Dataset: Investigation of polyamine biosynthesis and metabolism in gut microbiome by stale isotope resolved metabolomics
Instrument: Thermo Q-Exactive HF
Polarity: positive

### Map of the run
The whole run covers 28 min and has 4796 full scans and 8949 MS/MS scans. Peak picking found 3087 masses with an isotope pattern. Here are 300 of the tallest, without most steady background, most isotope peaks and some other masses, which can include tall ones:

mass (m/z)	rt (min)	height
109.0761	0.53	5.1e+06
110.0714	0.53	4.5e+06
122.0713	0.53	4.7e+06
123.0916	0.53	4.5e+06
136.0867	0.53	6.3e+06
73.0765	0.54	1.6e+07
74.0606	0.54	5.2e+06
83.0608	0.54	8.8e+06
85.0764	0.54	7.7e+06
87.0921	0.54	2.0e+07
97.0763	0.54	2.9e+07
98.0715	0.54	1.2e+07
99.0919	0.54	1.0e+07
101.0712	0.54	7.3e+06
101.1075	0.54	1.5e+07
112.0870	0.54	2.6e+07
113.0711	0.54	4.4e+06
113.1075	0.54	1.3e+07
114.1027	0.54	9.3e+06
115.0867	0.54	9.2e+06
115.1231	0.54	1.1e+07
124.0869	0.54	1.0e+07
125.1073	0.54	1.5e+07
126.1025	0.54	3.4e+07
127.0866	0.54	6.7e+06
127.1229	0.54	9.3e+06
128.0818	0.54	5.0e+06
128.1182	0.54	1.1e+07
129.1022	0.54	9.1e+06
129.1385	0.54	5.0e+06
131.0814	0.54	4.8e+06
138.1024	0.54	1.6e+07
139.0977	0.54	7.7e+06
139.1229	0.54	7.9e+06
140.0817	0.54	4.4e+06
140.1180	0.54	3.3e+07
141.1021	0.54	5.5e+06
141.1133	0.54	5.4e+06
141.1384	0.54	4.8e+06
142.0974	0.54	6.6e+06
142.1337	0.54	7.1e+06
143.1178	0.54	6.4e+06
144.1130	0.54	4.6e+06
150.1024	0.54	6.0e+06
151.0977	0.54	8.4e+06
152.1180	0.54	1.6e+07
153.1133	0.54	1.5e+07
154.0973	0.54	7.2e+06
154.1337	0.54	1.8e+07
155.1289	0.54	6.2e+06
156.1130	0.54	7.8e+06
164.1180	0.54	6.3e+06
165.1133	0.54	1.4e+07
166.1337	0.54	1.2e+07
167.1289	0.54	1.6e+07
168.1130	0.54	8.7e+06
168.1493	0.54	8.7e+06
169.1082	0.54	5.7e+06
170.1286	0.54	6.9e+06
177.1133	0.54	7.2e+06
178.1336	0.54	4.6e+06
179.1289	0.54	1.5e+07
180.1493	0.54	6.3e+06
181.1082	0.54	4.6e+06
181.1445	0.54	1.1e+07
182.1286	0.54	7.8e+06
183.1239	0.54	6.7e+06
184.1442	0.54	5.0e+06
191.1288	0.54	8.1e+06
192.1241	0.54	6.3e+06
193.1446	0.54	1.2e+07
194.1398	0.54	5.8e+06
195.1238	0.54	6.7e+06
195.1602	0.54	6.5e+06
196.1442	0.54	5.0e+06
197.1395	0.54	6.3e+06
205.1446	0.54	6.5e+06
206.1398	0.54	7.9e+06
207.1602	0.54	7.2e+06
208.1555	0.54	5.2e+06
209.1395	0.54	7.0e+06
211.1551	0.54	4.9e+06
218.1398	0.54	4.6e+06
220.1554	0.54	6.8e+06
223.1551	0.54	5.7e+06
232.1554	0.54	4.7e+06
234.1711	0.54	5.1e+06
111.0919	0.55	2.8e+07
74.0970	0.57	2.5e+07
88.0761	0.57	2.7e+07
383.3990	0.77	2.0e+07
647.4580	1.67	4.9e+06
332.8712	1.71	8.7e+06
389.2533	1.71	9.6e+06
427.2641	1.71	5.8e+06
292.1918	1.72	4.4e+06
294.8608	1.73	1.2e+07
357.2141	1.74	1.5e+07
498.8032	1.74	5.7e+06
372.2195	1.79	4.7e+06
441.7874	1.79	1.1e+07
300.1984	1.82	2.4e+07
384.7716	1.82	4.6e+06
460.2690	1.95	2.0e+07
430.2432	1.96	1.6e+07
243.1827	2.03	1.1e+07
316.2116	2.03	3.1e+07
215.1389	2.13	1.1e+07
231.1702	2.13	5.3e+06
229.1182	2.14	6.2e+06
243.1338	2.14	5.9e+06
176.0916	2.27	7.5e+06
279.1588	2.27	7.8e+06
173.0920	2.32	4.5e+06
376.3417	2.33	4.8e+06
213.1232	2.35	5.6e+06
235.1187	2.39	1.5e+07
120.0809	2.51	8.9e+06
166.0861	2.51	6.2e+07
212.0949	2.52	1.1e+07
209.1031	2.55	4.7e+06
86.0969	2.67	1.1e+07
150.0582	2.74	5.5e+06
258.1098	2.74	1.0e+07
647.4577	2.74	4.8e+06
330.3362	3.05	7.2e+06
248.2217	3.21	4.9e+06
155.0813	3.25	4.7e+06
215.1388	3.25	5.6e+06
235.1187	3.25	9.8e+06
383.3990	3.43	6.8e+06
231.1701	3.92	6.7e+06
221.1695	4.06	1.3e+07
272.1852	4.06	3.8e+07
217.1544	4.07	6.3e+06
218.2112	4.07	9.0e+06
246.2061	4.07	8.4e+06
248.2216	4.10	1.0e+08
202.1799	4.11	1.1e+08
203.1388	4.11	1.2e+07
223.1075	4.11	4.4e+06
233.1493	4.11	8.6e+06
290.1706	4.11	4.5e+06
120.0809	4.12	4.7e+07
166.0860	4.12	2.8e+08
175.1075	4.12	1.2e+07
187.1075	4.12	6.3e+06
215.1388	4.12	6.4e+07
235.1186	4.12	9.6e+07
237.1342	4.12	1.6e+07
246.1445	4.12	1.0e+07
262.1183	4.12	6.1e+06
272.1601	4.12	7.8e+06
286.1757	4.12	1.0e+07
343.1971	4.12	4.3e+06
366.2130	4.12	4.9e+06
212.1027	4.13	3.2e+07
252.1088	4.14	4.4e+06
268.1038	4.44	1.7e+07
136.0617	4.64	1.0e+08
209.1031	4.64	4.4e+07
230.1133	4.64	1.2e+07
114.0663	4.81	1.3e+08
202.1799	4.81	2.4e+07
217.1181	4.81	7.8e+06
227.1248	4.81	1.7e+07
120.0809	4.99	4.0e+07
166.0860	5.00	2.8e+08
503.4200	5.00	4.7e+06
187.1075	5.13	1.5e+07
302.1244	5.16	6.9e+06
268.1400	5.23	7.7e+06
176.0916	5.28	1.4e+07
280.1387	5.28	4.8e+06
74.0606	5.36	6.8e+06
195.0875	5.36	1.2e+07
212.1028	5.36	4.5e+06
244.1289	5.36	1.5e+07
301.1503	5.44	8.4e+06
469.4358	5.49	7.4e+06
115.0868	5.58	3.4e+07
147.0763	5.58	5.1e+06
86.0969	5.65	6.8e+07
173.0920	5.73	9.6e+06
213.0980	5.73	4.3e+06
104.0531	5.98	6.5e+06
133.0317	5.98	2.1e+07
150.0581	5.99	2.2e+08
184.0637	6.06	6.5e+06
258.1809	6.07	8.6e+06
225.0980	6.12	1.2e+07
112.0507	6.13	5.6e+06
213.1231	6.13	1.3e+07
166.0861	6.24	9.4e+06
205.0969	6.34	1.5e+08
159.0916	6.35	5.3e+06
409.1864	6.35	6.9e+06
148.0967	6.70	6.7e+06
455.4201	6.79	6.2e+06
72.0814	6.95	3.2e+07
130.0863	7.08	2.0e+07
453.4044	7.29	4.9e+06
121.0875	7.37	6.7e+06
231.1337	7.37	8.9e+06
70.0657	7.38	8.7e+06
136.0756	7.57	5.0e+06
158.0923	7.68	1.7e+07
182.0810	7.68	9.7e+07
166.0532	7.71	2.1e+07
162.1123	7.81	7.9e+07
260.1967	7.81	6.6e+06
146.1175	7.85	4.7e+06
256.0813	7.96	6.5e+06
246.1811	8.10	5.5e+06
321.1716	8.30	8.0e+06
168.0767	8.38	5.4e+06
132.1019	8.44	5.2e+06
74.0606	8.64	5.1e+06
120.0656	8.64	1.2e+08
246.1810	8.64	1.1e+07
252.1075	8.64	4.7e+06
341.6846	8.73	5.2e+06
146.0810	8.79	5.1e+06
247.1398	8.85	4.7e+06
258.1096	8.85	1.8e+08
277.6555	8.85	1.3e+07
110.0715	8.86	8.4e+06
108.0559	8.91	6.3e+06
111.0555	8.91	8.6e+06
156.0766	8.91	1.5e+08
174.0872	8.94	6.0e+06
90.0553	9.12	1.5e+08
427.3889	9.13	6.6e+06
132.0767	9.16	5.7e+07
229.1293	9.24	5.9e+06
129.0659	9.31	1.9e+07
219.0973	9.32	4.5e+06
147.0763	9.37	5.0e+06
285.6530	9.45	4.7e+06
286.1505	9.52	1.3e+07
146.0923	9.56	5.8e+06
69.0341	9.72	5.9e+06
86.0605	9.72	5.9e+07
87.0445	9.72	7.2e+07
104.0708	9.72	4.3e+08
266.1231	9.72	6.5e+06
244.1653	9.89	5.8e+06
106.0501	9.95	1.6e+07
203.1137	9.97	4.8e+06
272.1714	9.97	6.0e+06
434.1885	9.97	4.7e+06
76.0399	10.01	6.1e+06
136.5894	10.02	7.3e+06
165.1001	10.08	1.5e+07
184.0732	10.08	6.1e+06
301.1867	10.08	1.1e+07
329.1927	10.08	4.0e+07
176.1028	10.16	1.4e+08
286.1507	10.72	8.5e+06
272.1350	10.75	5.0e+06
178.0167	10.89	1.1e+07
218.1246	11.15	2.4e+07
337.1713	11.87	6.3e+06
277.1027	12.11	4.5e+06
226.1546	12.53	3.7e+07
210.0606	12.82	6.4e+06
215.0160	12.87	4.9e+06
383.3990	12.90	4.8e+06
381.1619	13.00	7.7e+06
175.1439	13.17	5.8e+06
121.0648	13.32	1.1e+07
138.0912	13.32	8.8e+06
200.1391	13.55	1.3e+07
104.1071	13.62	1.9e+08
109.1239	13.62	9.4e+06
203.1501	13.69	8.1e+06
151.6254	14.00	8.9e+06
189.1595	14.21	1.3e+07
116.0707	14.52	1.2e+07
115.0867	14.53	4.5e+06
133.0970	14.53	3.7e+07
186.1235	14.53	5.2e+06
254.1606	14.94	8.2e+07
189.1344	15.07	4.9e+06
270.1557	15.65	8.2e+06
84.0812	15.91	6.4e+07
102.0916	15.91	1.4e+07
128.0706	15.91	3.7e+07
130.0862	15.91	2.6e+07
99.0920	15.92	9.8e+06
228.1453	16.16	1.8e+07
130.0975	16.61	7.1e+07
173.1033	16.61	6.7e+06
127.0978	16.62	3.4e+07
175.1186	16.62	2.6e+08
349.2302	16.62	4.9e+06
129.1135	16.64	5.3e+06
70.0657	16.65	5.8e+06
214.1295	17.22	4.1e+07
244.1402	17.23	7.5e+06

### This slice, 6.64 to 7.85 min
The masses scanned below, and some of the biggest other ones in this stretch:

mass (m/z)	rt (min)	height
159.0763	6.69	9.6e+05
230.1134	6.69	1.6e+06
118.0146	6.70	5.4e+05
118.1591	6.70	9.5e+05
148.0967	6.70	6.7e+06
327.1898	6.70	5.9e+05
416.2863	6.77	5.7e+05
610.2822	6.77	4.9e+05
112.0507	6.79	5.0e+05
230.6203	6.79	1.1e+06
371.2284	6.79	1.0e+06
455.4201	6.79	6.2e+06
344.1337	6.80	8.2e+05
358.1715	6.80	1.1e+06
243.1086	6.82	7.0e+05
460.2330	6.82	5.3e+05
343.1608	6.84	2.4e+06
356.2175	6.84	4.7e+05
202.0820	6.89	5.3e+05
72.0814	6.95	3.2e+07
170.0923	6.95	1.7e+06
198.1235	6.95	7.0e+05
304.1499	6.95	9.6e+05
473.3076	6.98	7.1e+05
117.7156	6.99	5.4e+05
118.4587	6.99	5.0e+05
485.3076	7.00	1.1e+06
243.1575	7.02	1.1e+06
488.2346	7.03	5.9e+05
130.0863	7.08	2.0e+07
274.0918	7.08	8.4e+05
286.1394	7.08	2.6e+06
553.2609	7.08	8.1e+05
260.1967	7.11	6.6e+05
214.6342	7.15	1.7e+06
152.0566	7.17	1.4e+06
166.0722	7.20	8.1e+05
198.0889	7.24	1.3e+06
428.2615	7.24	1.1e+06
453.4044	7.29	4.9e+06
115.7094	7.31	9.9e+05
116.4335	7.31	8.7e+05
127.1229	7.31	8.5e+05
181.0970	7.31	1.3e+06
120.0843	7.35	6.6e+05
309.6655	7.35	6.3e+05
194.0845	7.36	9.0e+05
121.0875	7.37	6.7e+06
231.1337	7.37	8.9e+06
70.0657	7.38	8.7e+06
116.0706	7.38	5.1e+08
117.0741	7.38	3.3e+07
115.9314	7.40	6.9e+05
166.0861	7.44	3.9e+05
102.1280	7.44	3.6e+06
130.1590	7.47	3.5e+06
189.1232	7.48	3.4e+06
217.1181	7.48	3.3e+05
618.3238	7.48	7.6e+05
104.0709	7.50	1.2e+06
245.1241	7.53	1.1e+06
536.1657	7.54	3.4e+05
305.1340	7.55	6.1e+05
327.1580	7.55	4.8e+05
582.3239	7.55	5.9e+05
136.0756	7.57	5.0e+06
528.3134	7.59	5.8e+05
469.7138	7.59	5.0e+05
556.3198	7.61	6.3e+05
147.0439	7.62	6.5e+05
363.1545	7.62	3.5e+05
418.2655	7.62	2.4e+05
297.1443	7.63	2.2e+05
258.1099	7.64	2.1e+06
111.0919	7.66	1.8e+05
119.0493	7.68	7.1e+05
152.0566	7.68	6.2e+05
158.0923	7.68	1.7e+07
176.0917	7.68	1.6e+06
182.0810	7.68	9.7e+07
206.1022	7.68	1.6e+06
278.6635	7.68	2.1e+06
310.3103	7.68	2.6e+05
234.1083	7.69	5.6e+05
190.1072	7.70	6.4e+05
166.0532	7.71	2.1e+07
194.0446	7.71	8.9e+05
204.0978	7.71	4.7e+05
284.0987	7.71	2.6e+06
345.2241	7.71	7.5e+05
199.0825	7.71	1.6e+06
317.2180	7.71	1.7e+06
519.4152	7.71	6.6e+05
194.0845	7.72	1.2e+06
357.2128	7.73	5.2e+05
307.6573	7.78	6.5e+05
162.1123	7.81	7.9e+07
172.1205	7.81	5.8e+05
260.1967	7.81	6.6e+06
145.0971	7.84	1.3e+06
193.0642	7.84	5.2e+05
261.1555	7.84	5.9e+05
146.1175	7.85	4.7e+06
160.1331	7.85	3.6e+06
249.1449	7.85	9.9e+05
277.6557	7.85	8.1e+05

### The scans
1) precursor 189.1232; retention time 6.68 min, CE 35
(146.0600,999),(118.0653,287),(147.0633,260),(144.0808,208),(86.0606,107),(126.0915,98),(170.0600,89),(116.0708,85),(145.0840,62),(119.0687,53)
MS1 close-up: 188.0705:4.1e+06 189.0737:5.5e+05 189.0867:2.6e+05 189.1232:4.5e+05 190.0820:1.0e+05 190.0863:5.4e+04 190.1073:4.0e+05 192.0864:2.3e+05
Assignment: Composition C8H17N2O3+; not identified further. May be an in-source fragment. Some main peaks are unassigned, so the spectrum may be mixed. The spectrum may be mixed.

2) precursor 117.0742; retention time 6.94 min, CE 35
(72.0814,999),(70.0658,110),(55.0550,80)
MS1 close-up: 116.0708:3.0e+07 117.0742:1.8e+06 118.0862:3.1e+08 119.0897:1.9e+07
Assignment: Tentatively Proline, O=C(O)C1CCCN1 (C5H9NO2, [M+H]+). What was isolated is the M+1 isotope of that ion.

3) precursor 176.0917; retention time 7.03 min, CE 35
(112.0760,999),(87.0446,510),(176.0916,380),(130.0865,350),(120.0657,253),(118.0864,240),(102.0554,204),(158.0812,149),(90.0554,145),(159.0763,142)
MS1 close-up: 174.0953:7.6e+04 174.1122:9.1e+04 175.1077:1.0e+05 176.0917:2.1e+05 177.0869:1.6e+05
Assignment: Ion C7H14NO4+, likely [M+H]+ of C7H13NO4; structure open. Class: Carboxylic acids and derivatives.
Fragment ions:
87.0446 C4H7O2+ (C3H7NO2 lost)
90.0554 C3H8NO2+ (C4H6O2 lost)
102.0554 C4H8NO2+ (C3H6O2 lost)
112.0760 C6H10NO+ (CH2O2 + H2O lost)
118.0864 C5H12NO2+ (C2H2O2 lost)
120.0657 C4H10NO3+ (C3H4O lost)
130.0865 C6H12NO2+ (CH2O2 lost)
158.0812 C7H12NO3+ (H2O lost)
176.0916 precursor

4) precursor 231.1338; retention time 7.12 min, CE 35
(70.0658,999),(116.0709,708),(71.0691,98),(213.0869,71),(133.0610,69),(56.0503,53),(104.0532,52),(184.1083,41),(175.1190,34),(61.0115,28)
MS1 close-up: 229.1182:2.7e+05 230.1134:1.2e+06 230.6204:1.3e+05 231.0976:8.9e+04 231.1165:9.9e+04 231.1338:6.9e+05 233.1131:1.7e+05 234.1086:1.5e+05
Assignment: Composition C10H19N2O4+; not identified further. Class: Carboxylic acids and derivatives.
Fragment ions:
56.0503 C3H6N+
70.0658 C4H8N+
116.0709 C5H10NO2+
133.0610 C4H9N2O3+ (C6H10O lost)

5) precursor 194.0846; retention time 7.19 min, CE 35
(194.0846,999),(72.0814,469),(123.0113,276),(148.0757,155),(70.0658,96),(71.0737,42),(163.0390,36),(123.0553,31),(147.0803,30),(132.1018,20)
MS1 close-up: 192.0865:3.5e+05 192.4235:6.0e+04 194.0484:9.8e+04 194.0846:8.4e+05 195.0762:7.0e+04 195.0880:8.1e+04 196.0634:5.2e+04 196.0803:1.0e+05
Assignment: Ion C7H16NO3S+, likely [M+H-H2O]+ of C7H17NO4S; structure open. A better scan would help confirm this.
Fragment ions:
70.0658 C4H8N+
72.0814 C4H10N+
123.0113 C3H7O3S+ (C4H9N lost)
132.1018 C6H14NO2+ (CH2OS lost)
194.0846 precursor
Ranked candidates for C7H17NO4S [M+H-H2O]+:
3-[2-hydroxypropyl(methyl)amino]propane-1-sulfonic acid, CC(O)CN(C)CCCS(=O)(=O)O: 0.32
none of these: 0.68

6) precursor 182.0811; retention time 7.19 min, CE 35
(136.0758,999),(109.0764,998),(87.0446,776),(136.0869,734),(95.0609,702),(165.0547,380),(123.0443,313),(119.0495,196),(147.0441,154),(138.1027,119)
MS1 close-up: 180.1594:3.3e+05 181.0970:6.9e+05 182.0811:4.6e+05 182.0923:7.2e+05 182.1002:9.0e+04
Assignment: [M+H]+ of C9H11NO3, probably Tyrosine, NC(Cc1ccc(O)cc1)C(=O)O. Class: Carboxylic acids and derivatives. The spectrum may be mixed.
Fragment ions:
87.0446 C4H7O2+ (C5H5NO lost)
119.0495 C8H7O+ (CH5NO2 lost)
123.0443 C7H7O2+ (C2H5NO lost)
136.0758 C8H10NO+ tyrosine immonium
147.0441 C9H7O2+ (H2O + NH3 lost)
165.0547 C9H9O3+ (NH3 lost)
Ranked candidates for C9H11NO3 [M+H]+:
Tyrosine, NC(Cc1ccc(O)cc1)C(=O)O: 0.70
none of these: 0.30

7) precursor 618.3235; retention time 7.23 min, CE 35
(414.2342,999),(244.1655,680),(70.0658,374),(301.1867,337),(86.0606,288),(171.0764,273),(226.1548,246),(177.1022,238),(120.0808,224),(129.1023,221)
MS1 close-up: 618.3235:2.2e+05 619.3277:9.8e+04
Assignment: [M+H]+ of C29H43N7O8; probably NCCCCC(NC(=O)C1CCCN1C(=O)CNC(=O)C1CC(O)CN1C(=O)C(Cc1ccccc1)NC(=O)CN)C(=O)O or a near isomer. Class: Carboxylic acids and derivatives.
Fragment ions:
70.0658 C4H8N+
86.0606 C4H8NO+
120.0808 C8H10N+
129.1023 C6H13N2O+
171.0764 C7H11N2O3+
177.1022 C10H13N2O+
226.1548 C11H20N3O2+
244.1655 C11H22N3O3+
414.2342 C18H32N5O6+

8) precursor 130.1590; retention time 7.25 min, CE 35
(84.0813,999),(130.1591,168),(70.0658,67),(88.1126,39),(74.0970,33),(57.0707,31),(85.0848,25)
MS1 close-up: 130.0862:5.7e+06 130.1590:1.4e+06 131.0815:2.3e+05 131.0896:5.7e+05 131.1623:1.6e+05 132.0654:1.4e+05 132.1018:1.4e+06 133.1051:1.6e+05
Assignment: Best ion formula, uncertain: C8H20N+. Some main peaks are unassigned, so the spectrum may be mixed. The spectrum may be mixed.

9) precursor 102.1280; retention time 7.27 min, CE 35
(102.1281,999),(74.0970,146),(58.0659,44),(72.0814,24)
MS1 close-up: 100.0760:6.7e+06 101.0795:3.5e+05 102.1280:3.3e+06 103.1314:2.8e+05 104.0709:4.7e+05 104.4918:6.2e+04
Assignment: Tentatively Triethylamine, CCN(CC)CC (C6H15N, [M+H]+). Class: Organonitrogen compounds.
Fragment ions:
58.0659 C3H8N+ (C3H8 lost)
72.0814 C4H10N+ (C2H6 lost)
74.0970 C4H12N+ (C2H4 lost)
102.1281 precursor
Ranked candidates for C6H15N [M+H]+:
Triethylamine, CCN(CC)CC: 0.55
none of these: 0.45

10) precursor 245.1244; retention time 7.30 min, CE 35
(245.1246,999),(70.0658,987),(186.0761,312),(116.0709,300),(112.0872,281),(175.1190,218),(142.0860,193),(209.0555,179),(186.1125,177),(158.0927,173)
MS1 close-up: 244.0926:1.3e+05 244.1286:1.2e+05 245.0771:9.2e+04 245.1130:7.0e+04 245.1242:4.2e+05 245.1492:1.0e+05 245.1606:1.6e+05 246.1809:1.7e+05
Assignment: Ion C9H17N4O4+, likely [M+H]+ of C9H16N4O4; structure open. Class: Carboxylic acids and derivatives. The spectrum may be mixed.
Fragment ions:
70.0658 C4H8N+
112.0872 C5H10N3+
116.0709 C5H10NO2+
142.0860 C7H12NO2+
158.0927 C6H12N3O2+ (C3H5NO2 lost)
175.1190 C6H15N4O2+ (C3H2O2 lost)
186.0761 C8H12NO4+ (CH5N3 lost)
245.1246 precursor
Ranked candidates for C9H16N4O4 [M+H]+:
CC(=O)C(=O)OC(=O)C(N)CCCN=C(N)N: 0.13
CC(=O)C(=O)NC(CCCNC(=N)N)C(=O)O (in silico): 0.06
none of these: 0.81

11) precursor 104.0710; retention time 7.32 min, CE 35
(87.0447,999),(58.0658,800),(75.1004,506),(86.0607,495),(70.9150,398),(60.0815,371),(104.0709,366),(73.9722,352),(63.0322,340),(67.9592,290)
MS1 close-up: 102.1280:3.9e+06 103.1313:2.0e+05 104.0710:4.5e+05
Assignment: Tentatively 3-aminoisobutanoic acid, CC(CN)C(=O)O (C4H9NO2, [M+H]+). Class: Carboxylic acids and derivatives. A better scan would help confirm this.
Fragment ions:
58.0658 C3H8N+ (CH2O2 lost)
60.0815 C3H10N+ (CO2 lost)
86.0607 C4H8NO+ (H2O lost)
87.0447 C4H7O2+ (NH3 lost)
104.0709 precursor
Ranked candidates for C4H9NO2 [M+H]+:
3-aminoisobutanoic acid, CC(CN)C(=O)O: 0.63
none of these: 0.37

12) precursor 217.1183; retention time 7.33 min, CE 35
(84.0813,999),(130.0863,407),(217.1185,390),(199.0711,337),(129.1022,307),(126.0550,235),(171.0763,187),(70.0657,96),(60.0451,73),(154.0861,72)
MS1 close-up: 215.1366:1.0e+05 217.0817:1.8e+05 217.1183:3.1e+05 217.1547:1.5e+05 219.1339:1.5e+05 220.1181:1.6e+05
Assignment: Ion C9H17N2O4+, likely [M+H]+ of C9H16N2O4; structure open. Class: Carboxylic acids and derivatives. The spectrum may be mixed.
Fragment ions:
60.0451 C2H6NO+
70.0657 C4H8N+
84.0813 C5H10N+
126.0550 C6H8NO2+ (C3H9NO2 lost)
129.1022 C6H13N2O+ (C3H4O3 lost)
130.0863 C6H12NO2+ (C3H5NO2 lost)
154.0861 C8H12NO2+ (CH5NO2 lost)
171.0763 C7H11N2O3+ (C2H6O lost)
217.1185 precursor

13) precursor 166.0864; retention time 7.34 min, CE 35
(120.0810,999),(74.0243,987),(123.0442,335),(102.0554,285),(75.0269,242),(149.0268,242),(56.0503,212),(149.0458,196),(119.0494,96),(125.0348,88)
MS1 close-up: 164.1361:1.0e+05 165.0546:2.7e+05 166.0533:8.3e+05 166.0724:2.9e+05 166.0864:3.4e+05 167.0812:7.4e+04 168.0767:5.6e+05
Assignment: [M+H]+ of C9H11NO2, probably Phenylalanine, NC(Cc1ccccc1)C(=O)O. The spectrum may be mixed.
Fragment ions:
56.0503 C3H6N+
74.0243 C2H4NO2+ (C7H8 lost)
102.0554 C4H8NO2+ (C5H4 lost)
119.0494 C8H7O+ (CH5NO lost)
120.0810 C8H10N+ phenylalanine immonium
123.0442 C7H7O2+ (C2H5N lost)
Ranked candidates for C9H11NO2 [M+H]+:
Phenylalanine, NC(Cc1ccccc1)C(=O)O: 0.70
none of these: 0.30

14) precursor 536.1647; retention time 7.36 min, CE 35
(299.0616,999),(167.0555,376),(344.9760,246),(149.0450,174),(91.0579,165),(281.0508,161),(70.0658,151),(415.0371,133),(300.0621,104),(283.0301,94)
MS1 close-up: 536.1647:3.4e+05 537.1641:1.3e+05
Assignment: Low-mass fragments fit 149.0450 C5H9O5+, 70.0658 C4H8N+.

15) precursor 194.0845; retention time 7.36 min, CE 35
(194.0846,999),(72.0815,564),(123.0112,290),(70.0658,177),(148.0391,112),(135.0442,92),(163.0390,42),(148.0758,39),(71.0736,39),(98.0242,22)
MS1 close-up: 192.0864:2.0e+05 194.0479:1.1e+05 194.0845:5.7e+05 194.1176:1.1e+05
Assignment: Best ion formula, uncertain: C7H16NO3S+.
Fragment ions:
70.0658 C4H8N+
72.0815 C4H10N+
123.0112 C3H7O3S+ (C4H9N lost)
194.0846 precursor

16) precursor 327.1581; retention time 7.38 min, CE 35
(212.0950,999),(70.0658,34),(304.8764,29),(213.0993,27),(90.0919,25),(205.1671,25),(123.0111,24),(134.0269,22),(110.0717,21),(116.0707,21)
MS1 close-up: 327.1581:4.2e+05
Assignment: Candidate ion formulas, none certain: C15H24ClN4O2+ 0.08.

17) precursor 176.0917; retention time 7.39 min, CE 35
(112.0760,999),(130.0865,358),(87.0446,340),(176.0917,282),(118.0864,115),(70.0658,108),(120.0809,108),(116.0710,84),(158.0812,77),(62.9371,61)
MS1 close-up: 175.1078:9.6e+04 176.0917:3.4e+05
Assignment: [M+H]+ of C7H13NO4; a weak lead is 4-(1-carboxyethylamino)butanoic acid, CC(NCCCC(=O)O)C(=O)O or something close to it. Class: Carboxylic acids and derivatives.
Fragment ions:
70.0658 C4H8N+
87.0446 C4H7O2+ (C3H7NO2 lost)
112.0760 C6H10NO+ (CH2O2 + H2O lost)
116.0710 C5H10NO2+ (C2H4O2 lost)
118.0864 C5H12NO2+ (C2H2O2 lost)
130.0865 C6H12NO2+ (CH2O2 lost)
158.0812 C7H12NO3+ (H2O lost)
176.0917 precursor
Ranked candidates for C7H13NO4 [M+H]+:
4-(1-carboxyethylamino)butanoic acid, CC(NCCCC(=O)O)C(=O)O: 0.47
Spermidic acid, O=C(O)CCCNCCC(=O)O: 0.07
CC(CC(=O)O)NC(C)C(=O)O: 0.03
none of these: 0.43

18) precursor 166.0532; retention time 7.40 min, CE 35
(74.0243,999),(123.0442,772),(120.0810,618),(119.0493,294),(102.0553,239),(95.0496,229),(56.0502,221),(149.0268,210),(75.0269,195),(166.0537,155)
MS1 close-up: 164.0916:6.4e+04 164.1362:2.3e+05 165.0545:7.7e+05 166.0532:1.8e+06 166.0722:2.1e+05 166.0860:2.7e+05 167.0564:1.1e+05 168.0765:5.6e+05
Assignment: [M+H]+ of C5H11NO3S, probably Methionine sulfoxide, C[S+]([O-])CCC(N)C(=O)O.

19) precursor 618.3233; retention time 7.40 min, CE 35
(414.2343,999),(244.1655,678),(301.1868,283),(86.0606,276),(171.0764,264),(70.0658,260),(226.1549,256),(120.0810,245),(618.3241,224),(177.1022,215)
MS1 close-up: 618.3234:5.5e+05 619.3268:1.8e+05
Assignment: [M+H]+ of C29H43N7O8; probably NCCCCC(NC(=O)C1CCCN1C(=O)CNC(=O)C1CC(O)CN1C(=O)C(Cc1ccccc1)NC(=O)CN)C(=O)O or a near isomer. Class: Carboxylic acids and derivatives.
Fragment ions:
70.0658 C4H8N+
86.0606 C4H8NO+
120.0810 C8H10N+
171.0764 C7H11N2O3+
177.1022 C10H13N2O+
226.1549 C11H20N3O2+
244.1655 C11H22N3O3+
414.2343 C18H32N5O6+
618.3241 precursor

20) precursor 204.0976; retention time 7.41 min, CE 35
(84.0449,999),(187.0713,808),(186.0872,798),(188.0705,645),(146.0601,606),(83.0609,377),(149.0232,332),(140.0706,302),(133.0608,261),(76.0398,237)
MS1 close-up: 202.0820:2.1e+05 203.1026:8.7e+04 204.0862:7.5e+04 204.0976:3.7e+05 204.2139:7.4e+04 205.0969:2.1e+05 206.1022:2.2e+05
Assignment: Ion C7H14N3O4+, likely [M+H]+ of C7H13N3O4; structure open.
Fragment ions:
76.0398 C2H6NO2+
83.0609 C4H7N2+
84.0449 C4H6NO+
133.0608 C4H9N2O3+ (C3H5NO lost)
186.0872 C7H12N3O3+ (H2O lost)
187.0713 C7H11N2O4+ (NH3 lost)

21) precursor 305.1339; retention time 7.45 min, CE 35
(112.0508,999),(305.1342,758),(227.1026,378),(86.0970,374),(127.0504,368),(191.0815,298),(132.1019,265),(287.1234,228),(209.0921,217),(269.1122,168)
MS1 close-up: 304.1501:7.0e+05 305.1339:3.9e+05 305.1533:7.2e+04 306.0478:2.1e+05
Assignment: Best ion formula, uncertain: C12H21N2O7+.
Fragment ions:
86.0970 C5H12N+
127.0504 C5H7N2O2+
132.1019 C6H14NO2+
191.0815 C10H11N2O2+
209.0921 C10H13N2O3+
227.1026 C10H15N2O4+ (C2H6O3 lost)
287.1234 C12H19N2O6+ (H2O lost)
305.1342 precursor

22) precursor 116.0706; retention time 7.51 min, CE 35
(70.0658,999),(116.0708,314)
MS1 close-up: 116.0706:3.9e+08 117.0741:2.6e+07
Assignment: Composition C5H10NO2+; not identified further. Class: Carboxylic acids and derivatives. May be an in-source fragment.
Fragment ions:
70.0658 C4H8N+ (CH2O2 lost)
116.0708 precursor

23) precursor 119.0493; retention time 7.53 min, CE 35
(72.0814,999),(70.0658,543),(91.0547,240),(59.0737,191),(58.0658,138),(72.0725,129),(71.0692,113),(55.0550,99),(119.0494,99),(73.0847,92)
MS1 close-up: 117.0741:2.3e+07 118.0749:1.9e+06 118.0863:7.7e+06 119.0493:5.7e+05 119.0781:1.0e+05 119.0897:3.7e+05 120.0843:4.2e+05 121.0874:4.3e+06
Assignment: Neutral losses: CO to 91.0547. Low-mass fragments fit 91.0547 C7H7+, 72.0814 C4H10N+, 70.0658 C4H8N+, 58.0658 C3H8N+, 55.0550 C4H7+.

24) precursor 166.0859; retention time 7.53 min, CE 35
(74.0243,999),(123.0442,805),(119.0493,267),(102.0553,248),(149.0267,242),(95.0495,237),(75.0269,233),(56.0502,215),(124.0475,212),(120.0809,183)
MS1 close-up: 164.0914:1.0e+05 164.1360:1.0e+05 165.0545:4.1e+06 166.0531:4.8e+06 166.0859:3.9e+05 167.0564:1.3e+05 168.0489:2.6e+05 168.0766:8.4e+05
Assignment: [M+H]+ of C9H11NO2, probably Phenylalanine, NC(Cc1ccccc1)C(=O)O. The spectrum may be mixed.
Fragment ions:
56.0502 C3H6N+
74.0243 C2H4NO2+ (C7H8 lost)
95.0495 C6H7O+ (C3H5NO lost)
102.0553 C4H8NO2+ (C5H4 lost)
119.0493 C8H7O+ (CH5NO lost)
120.0809 C8H10N+ phenylalanine immonium
123.0442 C7H7O2+ (C2H5N lost)
Ranked candidates for C9H11NO2 [M+H]+:
Phenylalanine, NC(Cc1ccccc1)C(=O)O: 0.72
none of these: 0.28

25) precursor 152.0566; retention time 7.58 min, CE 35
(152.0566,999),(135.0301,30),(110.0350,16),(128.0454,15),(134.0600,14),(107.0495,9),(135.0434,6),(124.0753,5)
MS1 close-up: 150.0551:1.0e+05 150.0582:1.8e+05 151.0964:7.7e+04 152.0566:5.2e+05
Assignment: Composition C5H6N5O+; not identified further.

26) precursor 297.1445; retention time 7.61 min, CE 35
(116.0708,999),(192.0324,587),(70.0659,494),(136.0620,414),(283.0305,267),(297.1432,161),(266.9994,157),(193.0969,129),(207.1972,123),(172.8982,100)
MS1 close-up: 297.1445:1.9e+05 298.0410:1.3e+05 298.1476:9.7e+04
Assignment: Low-mass fragments fit 136.0620 C5H6N5+, 116.0708 C5H10NO2+, 70.0659 C4H8N+.

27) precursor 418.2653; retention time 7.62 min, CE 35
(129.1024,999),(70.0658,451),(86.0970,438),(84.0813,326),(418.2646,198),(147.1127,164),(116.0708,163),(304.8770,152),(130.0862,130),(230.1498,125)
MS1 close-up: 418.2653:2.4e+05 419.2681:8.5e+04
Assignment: Best ion formula, uncertain: C18H36N5O6+. The call may need more than this one scan.
Fragment ions:
70.0658 C4H8N+
84.0813 C5H10N+
86.0970 C5H12N+
116.0708 C5H10NO2+
129.1024 C6H13N2O+
130.0862 C6H12NO2+
147.1127 C6H15N2O2+
230.1498 C10H20N3O3+
418.2646 precursor

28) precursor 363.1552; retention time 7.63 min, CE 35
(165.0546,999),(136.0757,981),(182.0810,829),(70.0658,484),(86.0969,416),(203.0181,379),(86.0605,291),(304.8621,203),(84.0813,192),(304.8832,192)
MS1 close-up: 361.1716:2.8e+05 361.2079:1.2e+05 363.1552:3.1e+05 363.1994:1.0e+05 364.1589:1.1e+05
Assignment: This mass peaks at the same time as that of scan 6, and the two masses fit one molecule, C9H11NO3, as [M+H]+ there and [2M+H]+ here. Tentatively Tyrosine, NC(Cc1ccc(O)cc1)C(=O)O (C9H11NO3, [2M+H]+). This ion alone may not settle the call.
Fragment ions:
70.0658 C4H8N+
84.0813 C5H10N+
86.0605 C4H8NO+
86.0969 C5H12N+
136.0757 C8H10NO+
165.0546 C9H9O3+
182.0810 C9H12NO3+

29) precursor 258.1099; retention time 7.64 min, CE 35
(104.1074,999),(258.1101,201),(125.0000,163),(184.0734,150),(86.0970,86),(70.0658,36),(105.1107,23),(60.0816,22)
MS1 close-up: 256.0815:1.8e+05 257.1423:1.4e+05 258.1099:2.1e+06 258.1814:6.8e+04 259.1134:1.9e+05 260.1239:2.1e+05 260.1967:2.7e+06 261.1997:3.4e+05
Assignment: Neutral formula C8H20NO6P ([M+H]+); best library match Glycero-3-phosphocholine, SMILES C[N+](C)(C)CCOP(=O)([O-])OCC(O)CO.
Fragment ions:
60.0816 C3H10N+
86.0970 C5H12N+
104.1074 C5H14NO+
125.0000 C2H6O4P+
184.0734 C5H15NO4P+ (C3H6O2 lost)
258.1101 precursor

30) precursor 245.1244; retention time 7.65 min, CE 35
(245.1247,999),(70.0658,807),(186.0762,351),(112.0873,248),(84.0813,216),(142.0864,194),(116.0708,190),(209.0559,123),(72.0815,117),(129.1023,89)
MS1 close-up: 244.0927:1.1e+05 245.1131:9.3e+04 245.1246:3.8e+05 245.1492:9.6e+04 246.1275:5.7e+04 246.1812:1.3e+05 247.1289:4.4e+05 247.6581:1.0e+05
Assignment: Ion C9H17N4O4+, likely [M+H]+ of C9H16N4O4; structure open. Class: Carboxylic acids and derivatives.
Fragment ions:
70.0658 C4H8N+
72.0815 C4H10N+
84.0813 C5H10N+
112.0873 C5H10N3+
116.0708 C5H10NO2+
129.1023 C6H13N2O+
142.0864 C7H12NO2+
186.0762 C8H12NO4+ (CH5N3 lost)
245.1247 precursor
Ranked candidates for C9H16N4O4 [M+H]+:
CC(=O)C(=O)OC(=O)C(N)CCCN=C(N)N: 0.13
CC(=O)C(=O)NC(CCCNC(=N)N)C(=O)O (in silico): 0.06
none of these: 0.81

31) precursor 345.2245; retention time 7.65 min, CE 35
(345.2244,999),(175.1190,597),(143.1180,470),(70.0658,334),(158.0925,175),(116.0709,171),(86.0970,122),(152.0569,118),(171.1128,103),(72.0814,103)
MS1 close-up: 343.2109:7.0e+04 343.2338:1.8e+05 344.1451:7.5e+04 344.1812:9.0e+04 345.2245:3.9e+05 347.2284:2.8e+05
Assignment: [M+H]+ of C14H28N6O4; a weak lead is Gly-Ile-Arg, CCC(C)C(NC(=O)CN)C(=O)NC(CCCN=C(N)N)C(=O)O or something close to it.
Fragment ions:
70.0658 C4H8N+
72.0814 C4H10N+
86.0970 C5H12N+
116.0709 C5H10NO2+
143.1180 C7H15N2O+
152.0569 C5H6N5O+
158.0925 C6H12N3O2+
171.1128 C8H15N2O2+
175.1190 C6H15N4O2+
345.2244 precursor

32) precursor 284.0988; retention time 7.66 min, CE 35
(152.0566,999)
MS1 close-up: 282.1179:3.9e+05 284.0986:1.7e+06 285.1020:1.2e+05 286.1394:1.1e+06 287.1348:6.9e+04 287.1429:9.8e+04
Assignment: [M+H]+ of C10H13N5O5; a weak lead is Guanosine, Nc1nc2c(ncn2C2OC(CO)C(O)C2O)c(=O)[nH]1 or something close to it.
Fragment ions:
152.0566 C5H6N5O+
Ranked candidates for C10H13N5O5 [M+H]+:
Guanosine, Nc1nc2c(ncn2C2OC(CO)C(O)C2O)c(=O)[nH]1: 0.36
Crotonoside, Nc1nc(O)nc2c1ncn2C1OC(CO)C(O)C1O: 0.04
none of these: 0.60

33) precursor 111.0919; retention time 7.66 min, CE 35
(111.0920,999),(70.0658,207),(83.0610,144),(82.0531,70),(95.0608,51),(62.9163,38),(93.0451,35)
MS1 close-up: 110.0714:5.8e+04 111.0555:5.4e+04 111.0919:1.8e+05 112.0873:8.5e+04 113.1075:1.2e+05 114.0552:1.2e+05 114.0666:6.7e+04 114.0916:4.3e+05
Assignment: Composition C6H11N2+; not identified further.
Fragment ions:
70.0658 C4H8N+ (C2H3N lost)
83.0610 C4H7N2+ (C2H4 lost)
95.0608 C5H7N2+ (CH4 lost)
111.0920 precursor

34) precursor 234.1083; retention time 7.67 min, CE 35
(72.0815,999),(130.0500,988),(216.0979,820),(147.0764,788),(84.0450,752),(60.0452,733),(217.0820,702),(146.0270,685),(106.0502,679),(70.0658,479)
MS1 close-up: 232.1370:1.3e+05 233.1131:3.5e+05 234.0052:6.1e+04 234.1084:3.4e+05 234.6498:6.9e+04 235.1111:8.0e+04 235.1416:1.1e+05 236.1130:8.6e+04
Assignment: Neutral losses: NH3 to 217.0820, H2O to 216.0979. Low-mass fragments fit 147.0764 C5H11N2O3+, 130.0500 C5H8NO3+, 106.0502 C3H8NO3+, 84.0450 C4H6NO+, 72.0815 C4H10N+, 70.0658 C4H8N+, 60.0452 C2H6NO+.

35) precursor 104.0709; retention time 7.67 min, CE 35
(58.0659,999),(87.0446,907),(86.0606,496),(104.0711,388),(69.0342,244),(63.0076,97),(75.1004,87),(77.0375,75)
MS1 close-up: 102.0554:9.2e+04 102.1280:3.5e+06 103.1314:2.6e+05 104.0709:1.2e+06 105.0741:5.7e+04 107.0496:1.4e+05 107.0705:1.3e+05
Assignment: Ion C4H10NO2+, likely [M+H]+ of C4H9NO2; structure open.
Fragment ions:
58.0659 C3H8N+ (CH2O2 lost)
69.0342 C4H5O+ (H2O + NH3 lost)
86.0606 C4H8NO+ (H2O lost)
87.0446 C4H7O2+ (NH3 lost)
104.0711 precursor
Ranked candidates for C4H9NO2 [M+H]+:
gamma-Aminobutyric acid, NCCCC(=O)O: 0.39
none of these: 0.61

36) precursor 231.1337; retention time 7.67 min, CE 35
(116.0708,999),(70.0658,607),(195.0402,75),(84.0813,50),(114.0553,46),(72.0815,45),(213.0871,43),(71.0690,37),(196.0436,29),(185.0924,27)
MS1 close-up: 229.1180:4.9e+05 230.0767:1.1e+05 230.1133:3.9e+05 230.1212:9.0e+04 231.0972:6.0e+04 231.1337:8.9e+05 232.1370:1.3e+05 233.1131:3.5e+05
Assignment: Composition C10H19N2O4+; not identified further. Class: Carboxylic acids and derivatives.
Fragment ions:
70.0658 C4H8N+
72.0815 C4H10N+
84.0813 C5H10N+
114.0553 C5H8NO2+
116.0708 C5H10NO2+

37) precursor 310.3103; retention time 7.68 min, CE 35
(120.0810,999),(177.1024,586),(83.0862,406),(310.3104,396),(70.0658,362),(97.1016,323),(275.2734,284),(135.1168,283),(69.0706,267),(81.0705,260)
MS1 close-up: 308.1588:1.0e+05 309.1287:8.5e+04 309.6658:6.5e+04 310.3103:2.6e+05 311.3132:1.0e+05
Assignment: Best ion formula, uncertain: C20H40NO+.
Fragment ions:
69.0706 C5H9+
70.0658 C4H8N+
81.0705 C6H9+
83.0862 C6H11+
97.1016 C7H13+
135.1168 C10H15+
275.2734 C20H35+ (H2O + NH3 lost)
310.3104 precursor

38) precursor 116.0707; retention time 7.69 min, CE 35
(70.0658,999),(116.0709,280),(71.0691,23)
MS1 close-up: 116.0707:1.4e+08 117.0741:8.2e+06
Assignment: Composition C5H10NO2+; not identified further. Class: Carboxylic acids and derivatives. May be an in-source fragment.
Fragment ions:
70.0658 C4H8N+ (CH2O2 lost)
116.0709 precursor

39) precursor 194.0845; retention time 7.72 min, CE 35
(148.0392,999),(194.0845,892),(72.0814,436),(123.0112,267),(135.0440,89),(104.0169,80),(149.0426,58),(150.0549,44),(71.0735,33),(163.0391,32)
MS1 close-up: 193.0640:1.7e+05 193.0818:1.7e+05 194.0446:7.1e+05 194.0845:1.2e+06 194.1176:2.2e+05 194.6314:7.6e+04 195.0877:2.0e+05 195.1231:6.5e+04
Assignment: Composition C7H16NO3S+; not identified further. This ion alone may not settle the call.

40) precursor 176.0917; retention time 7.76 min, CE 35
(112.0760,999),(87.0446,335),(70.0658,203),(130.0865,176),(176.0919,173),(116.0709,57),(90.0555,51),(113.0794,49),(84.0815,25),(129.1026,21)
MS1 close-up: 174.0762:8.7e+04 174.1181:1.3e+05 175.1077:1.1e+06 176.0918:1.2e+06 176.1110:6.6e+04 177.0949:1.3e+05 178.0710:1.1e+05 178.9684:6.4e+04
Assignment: Level 2: C7H13NO4 | [M+H]+ | CC(NCCCC(=O)O)C(=O)O.
Fragment ions:
84.0815 C5H10N+ (C2H4O4 lost)
87.0446 C4H7O2+ (C3H7NO2 lost)
90.0555 C3H8NO2+ (C4H6O2 lost)
112.0760 C6H10NO+ (CH2O2 + H2O lost)
130.0865 C6H12NO2+ (CH2O2 lost)
176.0919 precursor

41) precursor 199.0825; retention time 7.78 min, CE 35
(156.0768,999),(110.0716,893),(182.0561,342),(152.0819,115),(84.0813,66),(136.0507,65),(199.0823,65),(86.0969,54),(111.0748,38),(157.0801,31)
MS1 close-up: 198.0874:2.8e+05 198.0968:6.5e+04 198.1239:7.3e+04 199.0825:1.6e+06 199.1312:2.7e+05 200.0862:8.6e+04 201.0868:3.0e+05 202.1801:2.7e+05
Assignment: [M+H]+ of C7H10N4O3, probably 2-(carbamoylamino)-3-(1H-imidazol-5-yl)propanoic acid, NC(=O)NC(Cc1cnc[nH]1)C(=O)O. Class: Carboxylic acids and derivatives.
Fragment ions:
84.0813 C5H10N+
110.0716 C5H8N3+ histidine immonium
136.0507 C6H6N3O+ (CH5NO2 lost)
156.0768 C6H10N3O2+ (HNCO lost)
182.0561 C7H8N3O3+ (NH3 lost)
199.0823 precursor
Ranked candidates for C7H10N4O3 [M+H]+:
2-(carbamoylamino)-3-(1H-imidazol-5-yl)propanoic acid, NC(=O)NC(Cc1cnc[nH]1)C(=O)O: 0.74
none of these: 0.26

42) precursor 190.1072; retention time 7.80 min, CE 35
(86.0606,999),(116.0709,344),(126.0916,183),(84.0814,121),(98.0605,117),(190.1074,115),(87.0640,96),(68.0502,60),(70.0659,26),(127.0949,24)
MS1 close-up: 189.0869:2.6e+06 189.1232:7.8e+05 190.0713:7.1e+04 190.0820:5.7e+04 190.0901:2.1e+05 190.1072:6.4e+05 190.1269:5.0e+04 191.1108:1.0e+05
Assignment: Composition C8H16NO4+; not identified further. Class: Carboxylic acids and derivatives.
Fragment ions:
68.0502 C4H6N+
84.0814 C5H10N+
86.0606 C4H8NO+
98.0605 C5H8NO+ (C3H8O3 lost)
116.0709 C5H10NO2+ (C3H6O2 lost)
126.0916 C7H12NO+ (CH2O2 + H2O lost)
190.1074 precursor

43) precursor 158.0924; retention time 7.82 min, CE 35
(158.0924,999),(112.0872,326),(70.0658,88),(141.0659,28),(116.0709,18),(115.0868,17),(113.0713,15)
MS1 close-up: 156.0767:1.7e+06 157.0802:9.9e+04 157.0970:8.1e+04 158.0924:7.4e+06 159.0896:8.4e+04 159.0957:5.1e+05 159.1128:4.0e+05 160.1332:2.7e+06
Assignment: Composition C6H12N3O2+; not identified further. Class: Carboxylic acids and derivatives. May be an in-source fragment.
Fragment ions:
70.0658 C4H8N+ (C2H4N2O2 lost)
112.0872 C5H10N3+ (CH2O2 lost)
113.0713 C5H9N2O+ (CH3NO lost)
115.0868 C5H11N2O+ (HNCO lost)
116.0709 C5H10NO2+ (CH2N2 lost)
141.0659 C6H9N2O2+ (NH3 lost)
158.0924 precursor

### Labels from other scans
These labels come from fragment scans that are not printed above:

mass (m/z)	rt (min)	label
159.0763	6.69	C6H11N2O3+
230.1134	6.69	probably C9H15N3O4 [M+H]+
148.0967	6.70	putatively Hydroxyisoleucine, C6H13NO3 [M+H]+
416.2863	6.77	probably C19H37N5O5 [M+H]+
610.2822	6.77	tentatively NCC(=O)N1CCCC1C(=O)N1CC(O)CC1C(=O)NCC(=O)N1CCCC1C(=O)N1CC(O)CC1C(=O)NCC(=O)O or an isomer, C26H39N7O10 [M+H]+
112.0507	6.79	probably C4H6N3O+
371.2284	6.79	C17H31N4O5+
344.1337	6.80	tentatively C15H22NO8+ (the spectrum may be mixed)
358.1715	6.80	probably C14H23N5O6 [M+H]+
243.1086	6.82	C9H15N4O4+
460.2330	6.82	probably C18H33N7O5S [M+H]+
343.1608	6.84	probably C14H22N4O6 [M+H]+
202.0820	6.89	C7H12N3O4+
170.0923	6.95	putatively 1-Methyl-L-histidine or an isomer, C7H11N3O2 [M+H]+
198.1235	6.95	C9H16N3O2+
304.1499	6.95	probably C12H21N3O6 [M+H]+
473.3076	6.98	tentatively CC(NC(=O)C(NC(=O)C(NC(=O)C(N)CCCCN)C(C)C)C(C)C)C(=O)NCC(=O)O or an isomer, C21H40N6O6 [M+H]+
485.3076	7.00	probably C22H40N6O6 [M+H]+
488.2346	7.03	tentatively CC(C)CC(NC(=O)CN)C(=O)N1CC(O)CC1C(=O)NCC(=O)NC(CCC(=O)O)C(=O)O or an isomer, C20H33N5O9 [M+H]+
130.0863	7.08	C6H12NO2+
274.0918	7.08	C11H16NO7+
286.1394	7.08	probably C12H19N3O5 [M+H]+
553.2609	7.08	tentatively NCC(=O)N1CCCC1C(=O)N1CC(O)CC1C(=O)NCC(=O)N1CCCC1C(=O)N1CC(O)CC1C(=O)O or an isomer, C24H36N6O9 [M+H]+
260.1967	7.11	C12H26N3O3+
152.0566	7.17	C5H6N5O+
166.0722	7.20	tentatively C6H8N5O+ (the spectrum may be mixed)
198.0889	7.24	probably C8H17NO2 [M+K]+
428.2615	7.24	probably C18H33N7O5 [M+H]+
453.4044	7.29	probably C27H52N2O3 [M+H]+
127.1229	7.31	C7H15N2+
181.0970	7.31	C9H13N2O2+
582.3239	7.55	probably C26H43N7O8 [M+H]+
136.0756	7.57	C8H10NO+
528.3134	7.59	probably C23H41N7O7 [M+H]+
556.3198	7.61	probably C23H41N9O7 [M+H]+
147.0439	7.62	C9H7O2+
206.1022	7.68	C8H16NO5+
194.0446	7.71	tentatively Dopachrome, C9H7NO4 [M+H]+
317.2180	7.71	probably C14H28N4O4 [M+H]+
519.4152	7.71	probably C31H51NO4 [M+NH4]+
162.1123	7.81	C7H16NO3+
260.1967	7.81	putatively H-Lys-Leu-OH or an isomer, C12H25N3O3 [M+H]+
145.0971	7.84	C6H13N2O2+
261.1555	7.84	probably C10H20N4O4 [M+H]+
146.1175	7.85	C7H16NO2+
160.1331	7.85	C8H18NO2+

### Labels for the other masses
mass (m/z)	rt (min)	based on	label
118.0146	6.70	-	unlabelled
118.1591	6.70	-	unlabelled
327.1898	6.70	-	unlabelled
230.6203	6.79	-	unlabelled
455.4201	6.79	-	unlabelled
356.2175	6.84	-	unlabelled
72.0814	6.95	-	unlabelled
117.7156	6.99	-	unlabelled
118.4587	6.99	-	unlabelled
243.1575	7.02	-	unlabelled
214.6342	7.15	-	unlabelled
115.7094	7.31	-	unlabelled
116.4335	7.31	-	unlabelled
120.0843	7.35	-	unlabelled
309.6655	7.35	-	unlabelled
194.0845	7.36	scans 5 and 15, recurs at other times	probably C7H17NO4S [M+H-H2O]+ (perhaps background, or a peak's tail)
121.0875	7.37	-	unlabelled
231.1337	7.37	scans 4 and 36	C10H19N2O4+
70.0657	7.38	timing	probably an in-source fragment of the molecule that gives 116.0706 (C5H10NO2+)
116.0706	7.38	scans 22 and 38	C5H10NO2+
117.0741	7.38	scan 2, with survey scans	probably an isotope peak of 116.0706
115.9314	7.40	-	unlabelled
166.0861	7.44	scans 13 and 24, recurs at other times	likely Phenylalanine, C9H11NO2 [M+H]+ (the spectrum may be mixed) (perhaps background, or a peak's tail)
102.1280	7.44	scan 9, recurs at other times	tentatively Triethylamine, C6H15N [M+H]+, usually a lab contaminant (perhaps background, or a peak's tail)
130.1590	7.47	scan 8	tentatively C8H20N+ (the spectrum may be mixed)
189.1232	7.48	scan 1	probably C8H17N2O3+ (the spectrum may be mixed)
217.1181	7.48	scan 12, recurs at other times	probably C9H16N2O4 [M+H]+ (the spectrum may be mixed) (perhaps background, or a peak's tail)
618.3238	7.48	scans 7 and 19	likely NCCCCC(NC(=O)C1CCCN1C(=O)CNC(=O)C1CC(O)CN1C(=O)C(Cc1ccccc1)NC(=O)CN)C(=O)O or an isomer, C29H43N7O8 [M+H]+
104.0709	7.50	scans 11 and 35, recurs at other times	tentatively 3-aminoisobutanoic acid, C4H9NO2 [M+H]+ (perhaps background, or a peak's tail)
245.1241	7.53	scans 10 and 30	probably C9H16N4O4 [M+H]+ (the spectrum may be mixed)
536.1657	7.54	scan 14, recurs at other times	unlabelled (perhaps background, or a peak's tail)
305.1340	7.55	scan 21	tentatively C12H21N2O7+
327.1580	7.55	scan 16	unlabelled
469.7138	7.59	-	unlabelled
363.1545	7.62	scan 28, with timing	probably [2M+H]+ of the molecule that gives 182.0810 (likely Tyrosine)
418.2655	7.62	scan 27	tentatively C18H36N5O6+
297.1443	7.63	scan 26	unlabelled
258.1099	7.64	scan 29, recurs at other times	putatively Glycero-3-phosphocholine, C8H20NO6P [M+H]+ (perhaps background, or a peak's tail)
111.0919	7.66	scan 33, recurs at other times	C6H11N2+ (perhaps background, or a peak's tail)
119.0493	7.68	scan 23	unlabelled
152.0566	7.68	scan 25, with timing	C5H6N5O+, probably an in-source fragment of the molecule that gives 284.0987 (tentatively Guanosine or an isomer)
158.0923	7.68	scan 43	C6H12N3O2+
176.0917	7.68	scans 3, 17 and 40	putatively CC(NCCCC(=O)O)C(=O)O, C7H13NO4 [M+H]+
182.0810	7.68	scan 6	likely Tyrosine, C9H11NO3 [M+H]+ (the spectrum may be mixed)
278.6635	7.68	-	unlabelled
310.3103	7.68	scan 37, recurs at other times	tentatively C20H40NO+ (perhaps background, or a peak's tail)
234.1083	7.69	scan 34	unlabelled
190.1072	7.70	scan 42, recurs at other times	C8H16NO4+ (perhaps background, or a peak's tail)
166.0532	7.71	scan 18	likely Methionine sulfoxide, C5H11NO3S [M+H]+
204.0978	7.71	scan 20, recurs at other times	probably C7H13N3O4 [M+H]+ (perhaps background, or a peak's tail)
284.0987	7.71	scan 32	tentatively Guanosine or an isomer, C10H13N5O5 [M+H]+
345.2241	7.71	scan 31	tentatively Gly-Ile-Arg or an isomer, C14H28N6O4 [M+H]+
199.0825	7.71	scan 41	likely 2-(carbamoylamino)-3-(1H-imidazol-5-yl)propanoic acid, C7H10N4O3 [M+H]+
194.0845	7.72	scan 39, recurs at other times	probably C7H16NO3S+ (perhaps background, or a peak's tail)
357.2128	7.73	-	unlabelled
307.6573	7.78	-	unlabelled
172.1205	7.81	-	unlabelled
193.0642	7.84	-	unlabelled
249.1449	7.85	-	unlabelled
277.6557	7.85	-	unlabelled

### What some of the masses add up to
- At 7.68 min, 2 masses probably come from one molecule, likely Tyrosine (C9H11NO3): 182.0810 [M+H]+ and 363.1545 [2M+H]+.
- At 7.71 min, 2 masses probably come from one molecule, tentatively Guanosine or an isomer (C10H13N5O5): 284.0987 [M+H]+ and 152.0566 fragment.